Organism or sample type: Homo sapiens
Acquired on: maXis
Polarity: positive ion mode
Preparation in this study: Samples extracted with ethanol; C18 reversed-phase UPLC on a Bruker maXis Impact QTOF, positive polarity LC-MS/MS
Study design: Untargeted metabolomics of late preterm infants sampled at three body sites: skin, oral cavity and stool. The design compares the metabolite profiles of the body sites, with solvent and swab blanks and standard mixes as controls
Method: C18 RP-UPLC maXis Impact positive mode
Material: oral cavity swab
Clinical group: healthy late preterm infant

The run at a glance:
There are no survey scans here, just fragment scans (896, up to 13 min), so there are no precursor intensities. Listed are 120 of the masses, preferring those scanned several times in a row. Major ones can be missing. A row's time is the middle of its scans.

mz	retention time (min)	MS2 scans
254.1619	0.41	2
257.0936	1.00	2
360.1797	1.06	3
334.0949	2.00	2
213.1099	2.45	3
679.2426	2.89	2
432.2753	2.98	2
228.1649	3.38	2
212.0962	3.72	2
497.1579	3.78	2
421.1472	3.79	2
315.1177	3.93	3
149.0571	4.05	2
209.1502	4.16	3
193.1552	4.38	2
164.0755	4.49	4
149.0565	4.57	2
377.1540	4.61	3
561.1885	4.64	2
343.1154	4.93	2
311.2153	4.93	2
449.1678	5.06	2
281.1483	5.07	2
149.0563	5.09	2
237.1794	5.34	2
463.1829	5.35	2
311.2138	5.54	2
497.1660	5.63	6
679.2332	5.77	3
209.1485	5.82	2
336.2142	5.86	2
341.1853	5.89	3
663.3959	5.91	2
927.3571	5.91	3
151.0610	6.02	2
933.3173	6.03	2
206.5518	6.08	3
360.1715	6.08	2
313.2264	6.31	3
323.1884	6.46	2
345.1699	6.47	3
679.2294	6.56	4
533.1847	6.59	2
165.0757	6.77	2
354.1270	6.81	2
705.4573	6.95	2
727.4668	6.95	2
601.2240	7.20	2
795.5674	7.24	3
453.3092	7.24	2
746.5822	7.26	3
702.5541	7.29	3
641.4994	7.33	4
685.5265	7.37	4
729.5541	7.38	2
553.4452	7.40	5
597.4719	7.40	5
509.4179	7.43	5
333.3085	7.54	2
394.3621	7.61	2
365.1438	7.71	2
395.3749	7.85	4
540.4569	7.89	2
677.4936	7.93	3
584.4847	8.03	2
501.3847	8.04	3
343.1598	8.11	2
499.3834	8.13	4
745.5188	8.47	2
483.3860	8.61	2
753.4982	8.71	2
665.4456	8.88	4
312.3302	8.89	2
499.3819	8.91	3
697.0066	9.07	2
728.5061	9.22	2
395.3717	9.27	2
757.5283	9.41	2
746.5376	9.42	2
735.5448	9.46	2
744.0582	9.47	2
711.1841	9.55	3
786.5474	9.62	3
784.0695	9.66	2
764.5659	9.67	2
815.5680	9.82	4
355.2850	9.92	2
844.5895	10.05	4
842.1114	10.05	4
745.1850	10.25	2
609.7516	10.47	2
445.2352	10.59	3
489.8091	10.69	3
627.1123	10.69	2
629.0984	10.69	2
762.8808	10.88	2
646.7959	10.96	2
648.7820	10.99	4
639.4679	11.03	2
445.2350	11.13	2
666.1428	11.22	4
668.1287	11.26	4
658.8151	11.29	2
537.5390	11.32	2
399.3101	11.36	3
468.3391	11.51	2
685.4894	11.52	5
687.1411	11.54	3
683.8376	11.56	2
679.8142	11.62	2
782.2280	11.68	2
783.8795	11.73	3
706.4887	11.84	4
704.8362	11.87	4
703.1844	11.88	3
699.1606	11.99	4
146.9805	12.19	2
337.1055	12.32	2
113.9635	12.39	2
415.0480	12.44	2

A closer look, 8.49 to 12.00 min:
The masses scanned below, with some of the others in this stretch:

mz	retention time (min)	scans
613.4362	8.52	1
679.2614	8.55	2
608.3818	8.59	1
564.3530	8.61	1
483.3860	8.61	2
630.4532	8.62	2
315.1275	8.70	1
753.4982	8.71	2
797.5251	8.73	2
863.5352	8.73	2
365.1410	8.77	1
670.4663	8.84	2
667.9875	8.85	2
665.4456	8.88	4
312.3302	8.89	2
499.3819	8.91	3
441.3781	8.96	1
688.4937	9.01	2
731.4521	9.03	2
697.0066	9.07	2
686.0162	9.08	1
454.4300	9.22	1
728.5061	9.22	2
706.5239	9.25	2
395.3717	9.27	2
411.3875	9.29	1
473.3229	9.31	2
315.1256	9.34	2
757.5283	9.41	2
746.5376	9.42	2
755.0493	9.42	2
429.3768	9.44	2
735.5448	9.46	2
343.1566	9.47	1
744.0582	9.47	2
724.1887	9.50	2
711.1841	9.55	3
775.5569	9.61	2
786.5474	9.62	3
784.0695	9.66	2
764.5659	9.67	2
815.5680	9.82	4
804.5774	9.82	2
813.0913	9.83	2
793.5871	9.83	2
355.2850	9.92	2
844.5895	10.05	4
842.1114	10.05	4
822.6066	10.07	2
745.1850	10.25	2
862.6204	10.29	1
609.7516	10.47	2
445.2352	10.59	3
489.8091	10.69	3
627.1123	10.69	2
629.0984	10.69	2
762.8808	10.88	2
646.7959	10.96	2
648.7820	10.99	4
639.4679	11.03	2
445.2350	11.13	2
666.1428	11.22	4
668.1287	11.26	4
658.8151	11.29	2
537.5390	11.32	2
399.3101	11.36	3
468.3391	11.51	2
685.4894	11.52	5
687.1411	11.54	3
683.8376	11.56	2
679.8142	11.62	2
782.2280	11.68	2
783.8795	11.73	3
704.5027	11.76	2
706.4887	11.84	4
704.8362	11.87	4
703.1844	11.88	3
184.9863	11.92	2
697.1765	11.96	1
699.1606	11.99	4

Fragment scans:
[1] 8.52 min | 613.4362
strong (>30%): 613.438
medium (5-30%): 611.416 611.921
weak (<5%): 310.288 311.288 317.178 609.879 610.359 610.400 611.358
Ion formula probably C32H62NaO9+. This ion alone may not settle the call.

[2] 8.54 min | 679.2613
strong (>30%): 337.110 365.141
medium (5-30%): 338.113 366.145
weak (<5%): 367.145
Formula candidates: C33H43O15+ 0.44.

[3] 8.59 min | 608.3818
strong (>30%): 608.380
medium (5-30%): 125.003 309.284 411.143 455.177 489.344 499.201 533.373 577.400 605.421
Unknown.

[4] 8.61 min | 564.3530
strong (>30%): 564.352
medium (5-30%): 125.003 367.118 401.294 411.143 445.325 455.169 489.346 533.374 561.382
No annotation.

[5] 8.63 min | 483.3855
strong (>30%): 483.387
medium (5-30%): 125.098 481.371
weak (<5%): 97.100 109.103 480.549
Ion formula probably C30H52NaO3+. This scan alone may not settle the call.

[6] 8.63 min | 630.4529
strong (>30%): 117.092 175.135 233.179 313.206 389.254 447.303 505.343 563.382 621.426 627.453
Ion formula probably C32H65NNaO9+. This ion alone may not settle the call. (p = 0.74).
Fragment ions:
  505.343 = C26H49O9+
  175.135 = C9H19O3+
  117.092 = C6H13O2+

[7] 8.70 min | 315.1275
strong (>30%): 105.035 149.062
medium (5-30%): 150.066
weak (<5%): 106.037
Likely Diethylene glycol dibenzoate, O=C(OCCOCCOC(=O)c1ccccc1)c1ccccc1 or a close isomer (C18H18O5, [M+H]+). (p = 0.89).
Fragment ions:
  149.062 = C9H9O2+ (loss of C9H10O3)
  105.035 = C7H5O+
Chance of each structure for C18H18O5 [M+H]+:
  0.45 Diethylene glycol dibenzoate, O=C(OCCOCCOC(=O)c1ccccc1)c1ccccc1
  0.55 something else

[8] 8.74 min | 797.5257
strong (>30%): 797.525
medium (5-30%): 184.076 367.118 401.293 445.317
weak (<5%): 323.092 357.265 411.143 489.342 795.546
Not annotated.

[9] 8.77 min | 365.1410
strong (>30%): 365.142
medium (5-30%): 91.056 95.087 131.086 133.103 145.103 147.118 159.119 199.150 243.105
Ion formula probably C22H21O5+. (p = 0.68).
Fragment ions:
  365.142 = precursor
  243.105 = C15H15O3+ (loss of C7H6O2)
  159.119 = C12H15+
  147.118 = C11H15+
  145.103 = C11H13+
  133.103 = C10H13+
  131.086 = C10H11+
  95.087 = C7H11+
  91.056 = C7H7+

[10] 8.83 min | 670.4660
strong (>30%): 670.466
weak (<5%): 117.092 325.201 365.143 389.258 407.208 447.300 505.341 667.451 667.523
Formula candidates: C40H64NO7+ 0.11.

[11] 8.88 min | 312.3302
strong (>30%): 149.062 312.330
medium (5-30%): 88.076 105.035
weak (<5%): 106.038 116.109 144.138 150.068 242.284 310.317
Ion formula C20H42NO+; adduct and structure open. This scan alone may not settle the call.

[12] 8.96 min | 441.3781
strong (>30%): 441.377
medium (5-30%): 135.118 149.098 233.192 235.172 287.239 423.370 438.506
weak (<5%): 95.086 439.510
Ion formula C30H49O2+; adduct and structure open. This scan alone may not settle the call. (p = 0.93).
Fragment ions:
  441.377 = precursor
  287.239 = C20H31O+ (loss of C10H18O)
  235.172 = C15H23O2+
  233.192 = C16H25O+
  149.098 = C10H13O+
  135.118 = C10H15+
  95.086 = C7H11+
Chance of each structure for C30H48O2 [M+H]+:
  0.12 11-oxo-alpha-amyrin, CC1CCC2(C)CCC3(C)C(=CC(=O)C4C5(C)CCC(O)C(C)(C)C5CCC43C)C2C1C
  0.88 something else

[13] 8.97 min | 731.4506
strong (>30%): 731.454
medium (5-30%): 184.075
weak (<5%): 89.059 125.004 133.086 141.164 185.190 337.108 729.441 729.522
Fragments with one fitting formula: 141.164 C10H21+, 89.059 C4H9O2+.

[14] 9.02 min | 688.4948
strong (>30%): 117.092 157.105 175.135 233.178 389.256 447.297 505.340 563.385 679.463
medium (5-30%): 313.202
Ion formula probably C37H70NO10+. This ion alone may not settle the call. (p = 0.57).
Fragment ions:
  563.385 = C29H55O10+ (loss of C8H15N)
  505.340 = C26H49O9+ (loss of C11H21NO)
  447.297 = C23H43O8+
  389.256 = C20H37O7+
  313.202 = C17H29O5+
  117.092 = C6H13O2+

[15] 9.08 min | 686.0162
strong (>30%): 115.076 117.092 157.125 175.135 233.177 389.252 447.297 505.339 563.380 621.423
No annotation.

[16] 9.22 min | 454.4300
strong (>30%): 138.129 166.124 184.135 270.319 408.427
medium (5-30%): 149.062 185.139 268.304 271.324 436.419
Tentatively 10-(octadecylamino)-10-oxodecanoic acid, CCCCCCCCCCCCCCCCCCNC(=O)CCCCCCCCC(=O)O or a related isomer (C28H55NO3, [M+H]+). This scan alone may not settle the call. (p = 0.60).
Fragment ions:
  436.419 = C28H54NO2+ (loss of H2O)
  270.319 = C18H40N+ (loss of C10H16O3)
  184.135 = C10H18NO2+
  166.124 = C10H16NO+
  138.129 = C9H16N+

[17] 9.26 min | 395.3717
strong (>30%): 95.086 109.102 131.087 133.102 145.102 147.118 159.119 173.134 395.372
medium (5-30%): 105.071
Ion formula probably C29H47+. This scan alone may not settle the call. (p = 0.84).
Fragment ions:
  395.372 = precursor
  173.134 = C13H17+
  159.119 = C12H15+
  147.118 = C11H15+
  145.102 = C11H13+
  133.102 = C10H13+
  131.087 = C10H11+
  109.102 = C8H13+
  105.071 = C8H9+
  95.086 = C7H11+
Chance of each structure:
  0.13 Ikshusterol, CCC(CCC(C)C1CCC2C3C(O)C=C4CC(O)CCC4(C)C3CCC12C)C(C)C as [M+H-2H2O]+
  0.03 Stigmast-4-ene-3,6-diol, CCC(CCC(C)C1CCC2C3CC(O)C4=CC(O)CCC4(C)C3CCC12C)C(C)C as [M+H-2H2O]+
  0.03 CCC(CCC(C)C1CCC2C3C=CC4=CC=CCC4(C)C3CCC12C)C(C)C as [M+H]+
  0.81 something else

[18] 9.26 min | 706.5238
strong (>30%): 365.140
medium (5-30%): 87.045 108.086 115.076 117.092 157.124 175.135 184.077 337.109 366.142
Fragments with one fitting formula: 157.124 C9H17O2+, 87.045 C4H7O2+.

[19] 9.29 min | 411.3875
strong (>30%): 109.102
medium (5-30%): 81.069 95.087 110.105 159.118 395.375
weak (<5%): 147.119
C26H51O3+; most likely C26H50O3 as [M+H]+. No structure assigned. This scan alone may not settle the call. (p = 0.82).
Fragment ions:
  159.118 = C12H15+
  147.119 = C11H15+
  109.102 = C8H13+
  95.087 = C7H11+
  81.069 = C6H9+

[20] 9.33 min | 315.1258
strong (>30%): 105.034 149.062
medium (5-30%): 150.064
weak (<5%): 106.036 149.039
Likely Diethylene glycol dibenzoate, O=C(OCCOCCOC(=O)c1ccccc1)c1ccccc1 or a close isomer (C18H18O5, [M+H]+). (p = 0.89).
Fragment ions:
  149.062 = C9H9O2+ (loss of C9H10O3)
  105.034 = C7H5O+
Chance of each structure for C18H18O5 [M+H]+:
  0.45 Diethylene glycol dibenzoate, O=C(OCCOCCOC(=O)c1ccccc1)c1ccccc1
  0.55 something else

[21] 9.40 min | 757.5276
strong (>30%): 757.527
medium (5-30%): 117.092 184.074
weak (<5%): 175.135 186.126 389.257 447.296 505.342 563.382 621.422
Ion formula probably C42H75N2NaO6P+. This ion alone may not settle the call. (p = 0.88).
Fragment ions:
  757.527 = precursor
  117.092 = C6H13O2+

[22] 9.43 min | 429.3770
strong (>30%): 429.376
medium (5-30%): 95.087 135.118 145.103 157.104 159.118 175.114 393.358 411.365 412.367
C29H49O2+; most likely C29H48O2 as [M+H]+. No structure assigned. (p = 0.85).
Fragment ions:
  429.376 = precursor
  411.365 = C29H47O+ (loss of H2O)
  175.114 = C12H15O+
  159.118 = C12H15+
  145.103 = C11H13+
  135.118 = C10H15+
  95.087 = C7H11+
Chance of each structure for C29H48O2 [M+H]+:
  0.23 CCC(CCC(C)C1CCC2C3C(=O)C=C4CC(O)CCC4(C)C3CCC12C)C(C)C
  0.10 6alpha-hydroxystigmast-4-en-3-one, CCC(CCC(C)C1CCC2C3CC(O)C4=CC(=O)CCC4(C)C3CCC12C)C(C)C
  0.05 CCC(CCC(C)C1CCC2C3C(C=O)=C4CC(O)CCC4(C)C3CCC12C)C(C)C
  0.62 something else

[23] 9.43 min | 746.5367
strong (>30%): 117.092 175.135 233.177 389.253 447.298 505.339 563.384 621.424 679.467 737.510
Unassigned.

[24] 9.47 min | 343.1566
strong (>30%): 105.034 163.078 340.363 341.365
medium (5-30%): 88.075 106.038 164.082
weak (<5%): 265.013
Ion formula C20H23O5+; adduct and structure open. Some main peaks are unassigned, so the spectrum may be mixed.

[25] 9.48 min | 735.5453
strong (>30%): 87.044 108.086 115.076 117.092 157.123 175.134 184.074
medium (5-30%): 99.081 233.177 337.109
Ion formula probably C42H76N2O6P+. This scan alone may not settle the call. (p = 0.85).
Fragment ions:
  184.074 = C5H15NO4P+
  157.123 = C9H17O2+
  117.092 = C6H13O2+
  115.076 = C6H11O2+
  99.081 = C6H11O+
  87.044 = C4H7O2+

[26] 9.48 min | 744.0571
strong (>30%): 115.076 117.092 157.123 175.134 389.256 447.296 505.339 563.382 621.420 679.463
No confident match or formula.

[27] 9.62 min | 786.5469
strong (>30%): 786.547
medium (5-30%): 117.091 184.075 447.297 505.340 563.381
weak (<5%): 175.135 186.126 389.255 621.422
Ion formula probably C44H78NNaO7P+. This ion alone may not settle the call. (p = 0.76).
Fragment ions:
  786.547 = precursor
  447.297 = C25H45NaO3P+
  186.126 = C11H17NNa+
  175.135 = C9H19O3+
  117.091 = C6H13O2+

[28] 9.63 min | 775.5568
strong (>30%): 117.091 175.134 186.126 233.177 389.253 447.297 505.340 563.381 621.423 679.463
No confident match or formula.

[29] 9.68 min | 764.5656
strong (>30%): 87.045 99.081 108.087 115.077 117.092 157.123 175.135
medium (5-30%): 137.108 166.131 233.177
A weak lead: PC O-36:6, C44H78NO7P, [M+H]+. This scan alone may not settle the call. (p = 0.69).
Fragment ions:
  175.135 = C9H19O3+
  157.123 = C9H17O2+
  117.092 = C6H13O2+
  115.077 = C6H11O2+
  99.081 = C6H11O+
  87.045 = C4H7O2+

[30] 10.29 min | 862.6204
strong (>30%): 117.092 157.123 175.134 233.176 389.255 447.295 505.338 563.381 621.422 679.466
No annotation.

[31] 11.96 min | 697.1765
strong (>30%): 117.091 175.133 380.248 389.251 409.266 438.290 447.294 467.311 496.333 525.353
Unassigned.

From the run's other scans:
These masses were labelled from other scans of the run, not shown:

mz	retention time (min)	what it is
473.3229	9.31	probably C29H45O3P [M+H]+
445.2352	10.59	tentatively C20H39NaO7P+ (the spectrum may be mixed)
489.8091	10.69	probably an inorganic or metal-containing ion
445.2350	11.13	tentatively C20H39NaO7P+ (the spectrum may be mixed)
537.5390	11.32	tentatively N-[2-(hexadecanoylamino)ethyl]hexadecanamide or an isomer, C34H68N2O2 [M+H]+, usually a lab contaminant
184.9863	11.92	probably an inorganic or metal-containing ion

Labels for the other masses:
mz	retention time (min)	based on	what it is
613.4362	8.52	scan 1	tentatively C32H62NaO9+
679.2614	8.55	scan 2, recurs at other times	no label (perhaps background, or a peak's tail)
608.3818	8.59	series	likely an ethoxylated polymer, one of a series 44.026 Da apart in neutral mass
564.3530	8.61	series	likely an ethoxylated polymer, one of a series 44.026 Da apart in neutral mass
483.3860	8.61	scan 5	tentatively C30H52NaO3+
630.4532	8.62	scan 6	tentatively C32H65NNaO9+
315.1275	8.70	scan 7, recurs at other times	likely Diethylene glycol dibenzoate or an isomer, C18H18O5 [M+H]+, usually a lab contaminant (perhaps background, or a peak's tail)
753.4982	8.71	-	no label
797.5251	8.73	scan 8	no label
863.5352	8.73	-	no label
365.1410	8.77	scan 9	tentatively C22H21O5+
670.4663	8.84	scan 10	no label
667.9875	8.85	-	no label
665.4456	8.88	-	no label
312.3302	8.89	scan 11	probably C20H42NO+
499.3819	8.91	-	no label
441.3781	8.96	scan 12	probably C30H49O2+
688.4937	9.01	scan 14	tentatively C37H70NO10+
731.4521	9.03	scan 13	no label
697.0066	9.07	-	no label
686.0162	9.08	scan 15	no label
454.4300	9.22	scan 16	tentatively 10-(octadecylamino)-10-oxodecanoic acid or an isomer, C28H55NO3 [M+H]+, usually a lab contaminant
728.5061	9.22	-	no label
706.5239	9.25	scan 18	no label
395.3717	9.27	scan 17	tentatively C29H47+
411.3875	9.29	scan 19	probably C26H50O3 [M+H]+
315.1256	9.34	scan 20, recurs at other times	likely Diethylene glycol dibenzoate or an isomer, C18H18O5 [M+H]+, usually a lab contaminant (perhaps background, or a peak's tail)
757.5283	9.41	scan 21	tentatively C42H75N2NaO6P+
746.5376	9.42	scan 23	no label
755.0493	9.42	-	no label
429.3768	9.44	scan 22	probably C29H48O2 [M+H]+
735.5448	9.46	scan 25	tentatively C42H76N2O6P+
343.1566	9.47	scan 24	probably C20H23O5+ (the spectrum may be mixed)
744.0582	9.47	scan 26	no label
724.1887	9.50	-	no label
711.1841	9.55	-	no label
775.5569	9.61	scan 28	no label
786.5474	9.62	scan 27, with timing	probably [M+Na]+ of the molecule that gives 764.5659 (tentatively PC O-36:6)
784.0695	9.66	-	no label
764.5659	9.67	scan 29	tentatively PC O-36:6, C44H78NO7P [M+H]+
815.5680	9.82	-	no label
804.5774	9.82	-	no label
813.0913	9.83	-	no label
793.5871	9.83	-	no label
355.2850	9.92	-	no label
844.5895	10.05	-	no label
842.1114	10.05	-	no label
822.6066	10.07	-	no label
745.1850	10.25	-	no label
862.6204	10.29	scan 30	no label
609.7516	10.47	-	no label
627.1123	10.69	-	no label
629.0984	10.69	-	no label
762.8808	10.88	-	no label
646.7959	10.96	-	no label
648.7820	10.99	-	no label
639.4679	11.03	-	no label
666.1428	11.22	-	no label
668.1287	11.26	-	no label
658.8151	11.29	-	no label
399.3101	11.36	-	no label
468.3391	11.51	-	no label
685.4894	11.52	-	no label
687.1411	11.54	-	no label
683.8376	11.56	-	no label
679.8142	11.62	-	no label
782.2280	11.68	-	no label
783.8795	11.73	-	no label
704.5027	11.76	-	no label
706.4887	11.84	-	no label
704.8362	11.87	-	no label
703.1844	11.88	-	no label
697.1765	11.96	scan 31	no label
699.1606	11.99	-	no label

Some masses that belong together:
- At 9.67 min, 2 masses probably come from one molecule, tentatively PC O-36:6 (C44H78NO7P): 764.5659 [M+H]+ and 786.5474 [M+Na]+.